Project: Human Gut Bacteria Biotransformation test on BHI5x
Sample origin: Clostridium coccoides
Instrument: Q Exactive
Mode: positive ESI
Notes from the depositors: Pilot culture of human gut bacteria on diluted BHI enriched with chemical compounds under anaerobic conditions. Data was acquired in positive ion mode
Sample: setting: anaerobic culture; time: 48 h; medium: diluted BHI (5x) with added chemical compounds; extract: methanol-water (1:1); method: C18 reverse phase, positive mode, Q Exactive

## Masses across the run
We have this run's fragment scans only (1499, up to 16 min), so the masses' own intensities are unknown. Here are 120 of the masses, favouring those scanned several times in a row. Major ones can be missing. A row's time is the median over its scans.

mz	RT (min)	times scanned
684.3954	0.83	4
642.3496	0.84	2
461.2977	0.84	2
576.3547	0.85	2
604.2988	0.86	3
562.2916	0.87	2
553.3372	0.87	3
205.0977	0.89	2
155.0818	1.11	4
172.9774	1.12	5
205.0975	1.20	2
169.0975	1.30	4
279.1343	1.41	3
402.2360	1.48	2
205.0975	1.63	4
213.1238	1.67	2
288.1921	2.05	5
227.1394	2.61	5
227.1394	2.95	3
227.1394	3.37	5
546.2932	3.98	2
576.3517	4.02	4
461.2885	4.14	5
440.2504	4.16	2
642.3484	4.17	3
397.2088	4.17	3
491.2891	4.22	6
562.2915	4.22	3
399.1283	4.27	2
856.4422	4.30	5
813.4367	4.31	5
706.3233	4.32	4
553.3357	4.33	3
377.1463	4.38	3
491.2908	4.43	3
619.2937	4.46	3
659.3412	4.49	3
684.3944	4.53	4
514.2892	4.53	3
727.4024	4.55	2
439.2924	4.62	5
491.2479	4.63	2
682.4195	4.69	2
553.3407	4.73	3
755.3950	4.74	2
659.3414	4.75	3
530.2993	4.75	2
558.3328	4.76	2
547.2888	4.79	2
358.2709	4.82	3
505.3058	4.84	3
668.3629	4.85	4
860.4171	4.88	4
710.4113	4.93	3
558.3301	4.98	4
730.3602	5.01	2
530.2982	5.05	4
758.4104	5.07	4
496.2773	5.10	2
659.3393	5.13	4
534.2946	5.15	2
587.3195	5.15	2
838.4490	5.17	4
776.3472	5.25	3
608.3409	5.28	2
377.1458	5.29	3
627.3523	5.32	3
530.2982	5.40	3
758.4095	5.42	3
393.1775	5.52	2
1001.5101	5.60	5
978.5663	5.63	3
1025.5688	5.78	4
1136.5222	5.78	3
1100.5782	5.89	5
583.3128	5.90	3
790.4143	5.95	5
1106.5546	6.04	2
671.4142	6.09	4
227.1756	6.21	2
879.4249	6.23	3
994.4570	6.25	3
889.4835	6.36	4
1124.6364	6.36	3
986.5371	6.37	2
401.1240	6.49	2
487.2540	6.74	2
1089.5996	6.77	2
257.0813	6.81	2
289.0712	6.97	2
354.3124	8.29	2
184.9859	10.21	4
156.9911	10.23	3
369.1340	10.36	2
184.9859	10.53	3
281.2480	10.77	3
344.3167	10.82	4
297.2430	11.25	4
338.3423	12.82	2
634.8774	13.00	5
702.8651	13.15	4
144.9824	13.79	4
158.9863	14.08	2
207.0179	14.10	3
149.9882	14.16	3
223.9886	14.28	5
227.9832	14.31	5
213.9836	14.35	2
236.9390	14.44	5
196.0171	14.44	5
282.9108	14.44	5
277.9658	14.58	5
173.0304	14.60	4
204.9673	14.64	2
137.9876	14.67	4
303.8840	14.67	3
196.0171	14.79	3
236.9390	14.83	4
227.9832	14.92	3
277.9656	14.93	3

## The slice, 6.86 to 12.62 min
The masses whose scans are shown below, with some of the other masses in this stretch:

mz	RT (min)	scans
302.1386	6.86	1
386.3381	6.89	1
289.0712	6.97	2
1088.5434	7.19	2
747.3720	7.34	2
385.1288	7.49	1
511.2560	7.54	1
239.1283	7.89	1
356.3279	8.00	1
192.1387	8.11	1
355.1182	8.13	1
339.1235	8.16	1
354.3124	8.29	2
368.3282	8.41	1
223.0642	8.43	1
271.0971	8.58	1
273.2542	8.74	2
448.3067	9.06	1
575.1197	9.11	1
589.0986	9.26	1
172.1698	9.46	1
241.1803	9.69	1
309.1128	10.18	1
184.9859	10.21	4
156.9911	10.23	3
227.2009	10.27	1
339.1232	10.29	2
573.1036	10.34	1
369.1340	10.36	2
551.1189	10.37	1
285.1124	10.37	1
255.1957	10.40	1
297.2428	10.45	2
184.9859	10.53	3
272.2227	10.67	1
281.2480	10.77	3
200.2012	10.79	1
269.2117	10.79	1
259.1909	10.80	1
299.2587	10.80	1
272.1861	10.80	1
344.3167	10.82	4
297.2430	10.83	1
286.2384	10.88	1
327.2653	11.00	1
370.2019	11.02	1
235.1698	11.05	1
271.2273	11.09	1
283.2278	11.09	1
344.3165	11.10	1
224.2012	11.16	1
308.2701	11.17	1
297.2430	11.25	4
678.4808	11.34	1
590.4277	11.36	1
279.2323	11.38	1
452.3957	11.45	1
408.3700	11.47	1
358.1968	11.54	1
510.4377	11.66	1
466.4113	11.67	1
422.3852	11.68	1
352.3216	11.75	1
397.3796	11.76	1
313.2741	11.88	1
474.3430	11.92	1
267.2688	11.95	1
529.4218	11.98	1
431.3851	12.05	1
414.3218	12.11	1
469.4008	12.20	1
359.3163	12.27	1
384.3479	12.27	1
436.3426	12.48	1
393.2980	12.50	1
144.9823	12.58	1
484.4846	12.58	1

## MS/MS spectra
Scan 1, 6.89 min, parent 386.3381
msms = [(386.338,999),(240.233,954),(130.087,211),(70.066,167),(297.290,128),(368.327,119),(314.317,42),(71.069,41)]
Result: Fragments: 297.290 C18H37N2O+, 240.233 C15H30NO+, 130.087 C6H12NO2+, 70.066 C4H8N+. Likely formula C21H43N3O3 ([M+H]+, ion C21H44N3O3+). Confidence 0.91.

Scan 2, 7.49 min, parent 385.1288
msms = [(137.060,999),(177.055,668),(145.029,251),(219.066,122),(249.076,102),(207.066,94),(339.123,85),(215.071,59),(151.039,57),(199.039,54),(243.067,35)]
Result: Assigned ions: 177.055 C10H9O3+, 145.029 C9H5O2+, 137.060 C8H9O2+. Ion formula C21H21O7+; adduct and structure open. Confidence 1.00.

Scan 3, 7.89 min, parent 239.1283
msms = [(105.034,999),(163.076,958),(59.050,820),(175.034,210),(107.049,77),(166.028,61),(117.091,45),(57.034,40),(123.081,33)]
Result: Fragment formulas: 163.076 C10H11O2+, 105.034 C7H5O+. Likely formula C13H18O4 ([M+H]+, ion C13H19O4+). Confidence 0.96.
Chance of each structure for C13H18O4 [M+H]+: 14% 2-[2-(2-methoxyethoxy)ethoxy]-1-phenylethanone, COCCOCCOCC(=O)c1ccccc1; 9% 1-(2-hydroxypropoxy)propan-2-yl benzoate, CC(O)COCC(C)OC(=O)c1ccccc1; 77% none of these

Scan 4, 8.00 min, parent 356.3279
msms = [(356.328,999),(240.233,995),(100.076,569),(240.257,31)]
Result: Peaks explained: 240.233 C15H30NO+, 100.076 C5H10NO+. Ion C20H42N3O2+; neutral C20H41N3O2, RDBE 2; structure open.

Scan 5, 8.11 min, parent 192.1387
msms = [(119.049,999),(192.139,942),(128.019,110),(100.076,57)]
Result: Peaks explained: 119.049 C8H7O+, 100.076 C5H10NO+. Ion formula C12H18NO+; adduct and structure open. Confidence 1.00.

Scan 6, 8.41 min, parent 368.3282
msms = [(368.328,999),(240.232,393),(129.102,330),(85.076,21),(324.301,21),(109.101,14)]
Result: Candidate ion formulas, none certain: C21H42N3O2+, score 0.84. Top candidate: [M+H]+ of C21H41N3O2. Under C21H42N3O2+: fragments: 240.232 C15H30NO+, 129.102 C6H13N2O+.

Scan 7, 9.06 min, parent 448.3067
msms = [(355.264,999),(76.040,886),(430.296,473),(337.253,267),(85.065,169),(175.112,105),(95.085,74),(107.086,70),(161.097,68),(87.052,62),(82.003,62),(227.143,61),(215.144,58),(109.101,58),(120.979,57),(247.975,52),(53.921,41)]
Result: Fragment formulas: 355.264 C24H35O2+, 76.040 C2H6NO2+. Ion formula C26H42NO5+; adduct and structure open. Confidence 1.00. Class: Steroids and steroid derivatives.

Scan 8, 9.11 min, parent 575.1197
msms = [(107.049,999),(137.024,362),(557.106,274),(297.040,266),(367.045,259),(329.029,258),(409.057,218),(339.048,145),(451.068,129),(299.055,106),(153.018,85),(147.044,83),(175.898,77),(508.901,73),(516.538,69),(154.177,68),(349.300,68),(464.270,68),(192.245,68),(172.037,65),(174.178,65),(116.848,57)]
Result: Peaks explained: 137.024 C7H5O3+, 107.049 C7H7O+. Likely formula C30H22O12 ([M+H]+, ion C30H23O12+). Confidence 0.94.

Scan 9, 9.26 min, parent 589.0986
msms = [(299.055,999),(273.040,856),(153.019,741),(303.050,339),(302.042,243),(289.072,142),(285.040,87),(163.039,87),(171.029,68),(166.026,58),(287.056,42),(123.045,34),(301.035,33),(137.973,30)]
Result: Assigned product ions: 303.050 C15H11O7+, 299.055 C16H11O6+, 273.040 C14H9O6+, 153.019 C7H5O4+. Ion formula C30H21O13+; adduct and structure open. Confidence 0.95.

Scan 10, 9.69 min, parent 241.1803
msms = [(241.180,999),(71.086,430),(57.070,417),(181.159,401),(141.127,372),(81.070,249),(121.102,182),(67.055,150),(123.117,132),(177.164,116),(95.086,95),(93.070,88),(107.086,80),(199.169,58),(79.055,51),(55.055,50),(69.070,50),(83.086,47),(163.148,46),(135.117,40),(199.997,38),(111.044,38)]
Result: Assigned ions: 71.086 C5H11+, 57.070 C4H9+. Ion formula C14H25O3+; adduct and structure open. Confidence 1.00.

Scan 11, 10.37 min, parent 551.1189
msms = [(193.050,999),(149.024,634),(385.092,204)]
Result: Assigned ions: 193.050 C10H9O4+, 149.024 C8H5O3+. Ion formula C28H23O12+; adduct and structure open. Confidence 0.99. Class: Carboxylic acids and derivatives.

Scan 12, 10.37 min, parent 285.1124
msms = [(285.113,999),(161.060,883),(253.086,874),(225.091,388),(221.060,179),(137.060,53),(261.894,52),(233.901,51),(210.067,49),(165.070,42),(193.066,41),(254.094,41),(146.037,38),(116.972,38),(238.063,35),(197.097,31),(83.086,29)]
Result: Peaks explained: 253.086 C16H13O3+, 161.060 C10H9O2+. Ion formula C17H17O4+; adduct and structure open. Confidence 1.00.

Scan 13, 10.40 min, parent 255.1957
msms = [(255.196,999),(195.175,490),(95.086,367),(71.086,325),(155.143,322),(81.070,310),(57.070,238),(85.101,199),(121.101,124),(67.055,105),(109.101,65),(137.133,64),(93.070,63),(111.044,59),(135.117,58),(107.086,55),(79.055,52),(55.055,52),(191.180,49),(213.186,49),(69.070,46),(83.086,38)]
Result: Assigned ions: 195.175 C13H23O+, 155.143 C10H19O+, 95.086 C7H11+, 71.086 C5H11+. Ion formula C15H27O3+; adduct and structure open. Confidence 1.00.
Chance of each structure for C15H28O4 [M+H-H2O]+: 12% CCCCCCCCCC(=O)CCC(O)CC(=O)O (in silico); 3% 5-[(1S)-1,5-dihydroxyundecyl]oxolan-2-one, CCCCCCC(O)CCCC(O)C1CCC(=O)O1; 85% none of these

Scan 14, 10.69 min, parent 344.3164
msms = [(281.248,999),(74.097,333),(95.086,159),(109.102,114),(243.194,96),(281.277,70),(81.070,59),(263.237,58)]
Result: Assigned product ions: 281.248 C18H33O2+, 109.102 C8H13+, 95.086 C7H11+. Ion formula C20H42NO3+; adduct and structure open. Confidence 1.00. Class: Fatty Acyls.

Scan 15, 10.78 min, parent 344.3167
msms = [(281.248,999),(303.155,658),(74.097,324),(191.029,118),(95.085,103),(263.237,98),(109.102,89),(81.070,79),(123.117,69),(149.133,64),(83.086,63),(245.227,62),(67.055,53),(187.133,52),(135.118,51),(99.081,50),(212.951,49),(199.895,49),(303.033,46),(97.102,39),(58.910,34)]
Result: Assigned ions: 281.248 C18H33O2+, 263.237 C18H31O+, 95.085 C7H11+. Ion formula C20H42NO3+; adduct and structure open. Confidence 0.99.

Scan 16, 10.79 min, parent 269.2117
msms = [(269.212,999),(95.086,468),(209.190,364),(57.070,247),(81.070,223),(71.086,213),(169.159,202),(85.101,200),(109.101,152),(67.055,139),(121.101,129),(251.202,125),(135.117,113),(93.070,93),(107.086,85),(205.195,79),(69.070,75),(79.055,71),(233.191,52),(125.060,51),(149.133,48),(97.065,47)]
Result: Assigned ions: 95.086 C7H11+, 81.070 C6H9+, 57.070 C4H9+. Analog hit: 8-hydroxy-8-(3-octyloxiran-2-yl)octanoic acid | CCCCCCCCC1OC1C(O)CCCCCCC(=O)O | [M+H-H2O]+ | delta -28.0313 | -C2H4. That gives C16H29O3+. The scaffold is a hypothesis.

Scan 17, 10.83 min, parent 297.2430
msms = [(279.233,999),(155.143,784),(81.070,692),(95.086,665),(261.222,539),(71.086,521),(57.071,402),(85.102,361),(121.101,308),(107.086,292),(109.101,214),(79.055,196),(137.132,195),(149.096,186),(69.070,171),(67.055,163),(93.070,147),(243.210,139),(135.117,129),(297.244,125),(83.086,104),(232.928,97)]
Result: Fragment formulas: 279.233 C18H31O2+, 155.143 C10H19O+. Ion formula C18H33O3+; adduct and structure open. Confidence 1.00.

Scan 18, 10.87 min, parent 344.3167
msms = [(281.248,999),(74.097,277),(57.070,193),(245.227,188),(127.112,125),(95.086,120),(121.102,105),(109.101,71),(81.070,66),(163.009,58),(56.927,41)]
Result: Peaks explained: 281.248 C18H33O2+, 245.227 C18H29+, 127.112 C8H15O+, 121.102 C9H13+, 95.086 C7H11+, 57.070 C4H9+. Ion formula C20H42NO3+; adduct and structure open. Confidence 1.00.

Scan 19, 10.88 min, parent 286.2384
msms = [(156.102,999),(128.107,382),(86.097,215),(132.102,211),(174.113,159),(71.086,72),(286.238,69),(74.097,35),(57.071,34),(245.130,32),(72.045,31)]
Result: Fragment formulas: 156.102 C8H14NO2+, 128.107 C7H14NO+. Likely formula C16H31NO3 ([M+H]+, ion C16H32NO3+). Confidence 0.99. Class: Carboxylic acids and derivatives.
Chance of each structure for C16H31NO3 [M+H]+: 41% Leu-C10:0, CCCCCCCCCC(=O)NC(CC(C)C)C(=O)O; 59% none of these

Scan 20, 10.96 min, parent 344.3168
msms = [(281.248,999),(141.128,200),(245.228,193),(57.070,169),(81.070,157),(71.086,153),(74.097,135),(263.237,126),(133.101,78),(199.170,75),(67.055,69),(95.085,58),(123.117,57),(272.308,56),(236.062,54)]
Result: Fragment formulas: 281.248 C18H33O2+, 141.128 C9H17O+. Likely formula C20H38O3 ([M+NH4]+, ion C20H42NO3+). Confidence 0.92.

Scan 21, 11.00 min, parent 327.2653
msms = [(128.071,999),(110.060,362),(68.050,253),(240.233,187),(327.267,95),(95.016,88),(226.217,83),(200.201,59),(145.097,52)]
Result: Assigned ions: 240.233 C15H30NO+, 128.071 C6H10NO2+, 110.060 C6H8NO+, 68.050 C4H6N+. Ion C18H35N2O3+; neutral C18H34N2O3, RDBE 3; structure open.

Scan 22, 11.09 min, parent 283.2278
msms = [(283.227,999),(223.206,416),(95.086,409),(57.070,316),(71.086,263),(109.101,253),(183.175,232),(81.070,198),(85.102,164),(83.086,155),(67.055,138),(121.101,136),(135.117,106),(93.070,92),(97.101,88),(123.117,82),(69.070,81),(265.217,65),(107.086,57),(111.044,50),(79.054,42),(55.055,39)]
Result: Assigned ions: 223.206 C15H27O+, 95.086 C7H11+. Ion formula C17H31O3+; adduct and structure open. Confidence 0.99.

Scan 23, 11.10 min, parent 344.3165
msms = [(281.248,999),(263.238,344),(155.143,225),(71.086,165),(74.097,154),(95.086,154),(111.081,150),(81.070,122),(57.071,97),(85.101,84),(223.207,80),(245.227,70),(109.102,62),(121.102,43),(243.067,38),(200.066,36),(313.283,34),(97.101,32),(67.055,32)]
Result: Fragment formulas: 281.248 C18H33O2+, 263.238 C18H31O+, 155.143 C10H19O+. Likely formula C20H38O3 ([M+NH4]+, ion C20H42NO3+). Confidence 0.93.

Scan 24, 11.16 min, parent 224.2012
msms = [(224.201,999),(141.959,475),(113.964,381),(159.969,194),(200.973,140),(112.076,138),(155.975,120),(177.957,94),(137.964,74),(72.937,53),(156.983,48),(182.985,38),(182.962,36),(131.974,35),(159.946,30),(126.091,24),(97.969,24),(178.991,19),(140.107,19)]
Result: Reads as inorganic or metal-containing ion. Confidence 0.80.

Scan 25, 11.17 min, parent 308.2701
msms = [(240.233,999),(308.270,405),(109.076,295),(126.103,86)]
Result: Fragments: 240.233 C15H30NO+, 126.103 C6H12N3+, 109.076 C6H9N2+. Likely formula C18H33N3O ([M+H]+, ion C18H34N3O+). Confidence 0.99. Class: Fatty Acyls.
Chance of each structure for C18H33N3O [M+H]+: 15% CCCCCCCCCCCC(=O)NCCCn1cccn1 (in silico); 3% N-(3-imidazol-1-ylpropyl)dodecanamide, CCCCCCCCCCCC(=O)NCCCn1ccnc1; 82% none of these

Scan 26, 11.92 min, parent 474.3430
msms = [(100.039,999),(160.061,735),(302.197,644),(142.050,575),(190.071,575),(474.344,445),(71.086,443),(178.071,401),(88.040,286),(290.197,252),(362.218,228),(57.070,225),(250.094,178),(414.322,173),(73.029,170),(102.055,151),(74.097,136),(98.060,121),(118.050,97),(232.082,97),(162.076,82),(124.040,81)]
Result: Fragments: 302.197 C15H28NO5+, 160.061 C6H10NO4+, 100.039 C4H6NO2+. Likely formula C25H47NO7 ([M+H]+, ion C25H48NO7+). Confidence 0.84.

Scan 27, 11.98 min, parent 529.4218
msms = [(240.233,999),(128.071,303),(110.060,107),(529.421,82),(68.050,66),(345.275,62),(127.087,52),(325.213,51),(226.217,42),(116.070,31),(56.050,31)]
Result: Assigned ions: 345.275 C18H37N2O4+, 240.233 C15H30NO+, 128.071 C6H10NO2+, 127.087 C6H11N2O+, 110.060 C6H8NO+, 68.050 C4H6N+. Best ion formula, uncertain: C29H57N2O6+. Confidence 0.53.

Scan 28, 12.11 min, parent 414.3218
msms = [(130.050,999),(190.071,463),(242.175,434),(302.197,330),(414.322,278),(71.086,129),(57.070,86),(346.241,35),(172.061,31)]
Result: Fragment formulas: 302.197 C15H28NO5+, 242.175 C13H24NO3+, 190.071 C7H12NO5+, 130.050 C5H8NO3+, 71.086 C5H11+, 57.070 C4H9+. Likely formula C23H43NO5 ([M+H]+, ion C23H44NO5+). Confidence 0.96.

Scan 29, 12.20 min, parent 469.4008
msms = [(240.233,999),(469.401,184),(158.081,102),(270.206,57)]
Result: Fragment formulas: 270.206 C15H28NO3+, 240.233 C15H30NO+, 158.081 C7H12NO3+. Best formula C27H52N2O4 as [M+H]+; not identified further.

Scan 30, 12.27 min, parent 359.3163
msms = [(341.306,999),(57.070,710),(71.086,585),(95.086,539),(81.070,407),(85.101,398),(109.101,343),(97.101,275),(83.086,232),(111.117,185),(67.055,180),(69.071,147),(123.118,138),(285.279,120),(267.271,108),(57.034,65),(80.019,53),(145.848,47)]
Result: Assigned product ions: 341.306 C21H41O3+, 95.086 C7H11+, 71.086 C5H11+, 57.070 C4H9+. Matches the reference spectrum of MG 18:0: C21H42O4, ion [M+H]+. The spectrum gives chain length, not branching or attachment site. Belongs to monoacylglycerol.

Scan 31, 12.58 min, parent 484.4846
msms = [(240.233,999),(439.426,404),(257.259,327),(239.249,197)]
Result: Candidate ion formulas, none certain: C29H62N3O2+, score 0.65. Top candidate: [M+H]+ of C29H61N3O2. Under C29H62N3O2+: assigned ions: 439.426 C27H55N2O2+, 257.259 C15H33N2O+, 240.233 C15H30NO+, 239.249 C15H31N2+. Losses from the precursor: C2H7N to 439.426.

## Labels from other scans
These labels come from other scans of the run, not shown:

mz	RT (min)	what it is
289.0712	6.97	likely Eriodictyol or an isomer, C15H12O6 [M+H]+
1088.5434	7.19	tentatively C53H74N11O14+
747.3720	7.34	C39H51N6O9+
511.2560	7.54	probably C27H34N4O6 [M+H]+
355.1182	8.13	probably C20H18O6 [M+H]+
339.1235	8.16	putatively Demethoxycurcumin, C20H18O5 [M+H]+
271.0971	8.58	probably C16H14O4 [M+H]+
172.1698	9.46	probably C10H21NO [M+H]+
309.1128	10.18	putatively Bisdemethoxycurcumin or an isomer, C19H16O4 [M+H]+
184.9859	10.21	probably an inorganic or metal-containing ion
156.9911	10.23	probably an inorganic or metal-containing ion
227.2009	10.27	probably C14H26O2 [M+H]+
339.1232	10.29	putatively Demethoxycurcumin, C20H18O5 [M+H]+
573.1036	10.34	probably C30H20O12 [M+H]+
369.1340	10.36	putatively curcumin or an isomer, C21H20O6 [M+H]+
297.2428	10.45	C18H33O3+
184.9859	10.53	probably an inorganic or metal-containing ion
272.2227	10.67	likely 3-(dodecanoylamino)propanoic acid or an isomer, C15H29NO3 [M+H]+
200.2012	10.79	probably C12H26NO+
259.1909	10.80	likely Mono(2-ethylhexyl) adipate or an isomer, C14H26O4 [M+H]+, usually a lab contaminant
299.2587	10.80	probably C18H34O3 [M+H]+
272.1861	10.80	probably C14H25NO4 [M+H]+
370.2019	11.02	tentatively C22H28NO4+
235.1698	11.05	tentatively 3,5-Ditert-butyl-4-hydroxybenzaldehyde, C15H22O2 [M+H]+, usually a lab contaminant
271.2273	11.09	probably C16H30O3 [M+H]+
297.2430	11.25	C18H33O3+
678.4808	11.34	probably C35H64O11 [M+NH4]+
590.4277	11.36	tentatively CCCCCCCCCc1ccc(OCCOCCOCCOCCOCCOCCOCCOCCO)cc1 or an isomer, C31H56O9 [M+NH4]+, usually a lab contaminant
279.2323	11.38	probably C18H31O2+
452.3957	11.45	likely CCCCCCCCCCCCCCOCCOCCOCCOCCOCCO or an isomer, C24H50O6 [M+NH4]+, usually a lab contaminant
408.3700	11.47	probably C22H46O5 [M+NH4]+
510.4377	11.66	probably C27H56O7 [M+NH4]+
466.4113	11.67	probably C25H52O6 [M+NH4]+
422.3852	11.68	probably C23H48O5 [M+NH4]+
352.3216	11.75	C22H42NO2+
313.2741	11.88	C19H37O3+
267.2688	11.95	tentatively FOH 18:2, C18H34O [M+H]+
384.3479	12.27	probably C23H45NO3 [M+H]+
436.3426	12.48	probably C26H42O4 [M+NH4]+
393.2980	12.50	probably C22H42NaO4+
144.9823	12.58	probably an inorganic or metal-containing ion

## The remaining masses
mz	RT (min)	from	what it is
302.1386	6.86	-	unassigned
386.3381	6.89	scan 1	probably C21H43N3O3 [M+H]+
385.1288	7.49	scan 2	C21H21O7+
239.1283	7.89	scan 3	probably C13H18O4 [M+H]+
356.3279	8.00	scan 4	C20H42N3O2+
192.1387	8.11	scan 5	C12H18NO+
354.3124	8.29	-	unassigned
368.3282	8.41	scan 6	unassigned
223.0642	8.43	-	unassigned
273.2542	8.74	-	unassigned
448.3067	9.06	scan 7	C26H42NO5+
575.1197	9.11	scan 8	probably C30H22O12 [M+H]+
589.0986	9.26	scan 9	C30H21O13+
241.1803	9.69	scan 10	C14H25O3+
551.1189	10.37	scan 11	C28H23O12+
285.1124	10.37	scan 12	C17H17O4+
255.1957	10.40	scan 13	C15H27O3+
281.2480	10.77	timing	probably [M+H-H2O]+ of the molecule that gives 299.2587 (C18H34O3)
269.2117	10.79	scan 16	C16H29O3+
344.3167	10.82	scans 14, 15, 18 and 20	probably C20H38O3 [M+NH4]+
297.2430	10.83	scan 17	C18H33O3+
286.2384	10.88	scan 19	probably C16H31NO3 [M+H]+
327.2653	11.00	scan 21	C18H35N2O3+
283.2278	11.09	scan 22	C17H31O3+
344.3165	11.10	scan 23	probably C20H38O3 [M+NH4]+
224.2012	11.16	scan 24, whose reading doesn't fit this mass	unassigned
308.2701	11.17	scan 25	probably C18H33N3O [M+H]+
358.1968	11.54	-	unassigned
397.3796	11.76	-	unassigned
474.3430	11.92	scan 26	probably C25H47NO7 [M+H]+
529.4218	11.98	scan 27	tentatively C29H57N2O6+
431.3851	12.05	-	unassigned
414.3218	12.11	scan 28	probably C23H43NO5 [M+H]+
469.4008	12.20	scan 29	probably C27H52N2O4 [M+H]+
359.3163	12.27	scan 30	putatively MG 18:0, C21H42O4 [M+H]+
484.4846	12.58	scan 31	unassigned

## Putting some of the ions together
- At 10.80 min, 2 masses probably come from one molecule, C18H34O3: 299.2587 [M+H]+ and 281.2480 [M+H-H2O]+.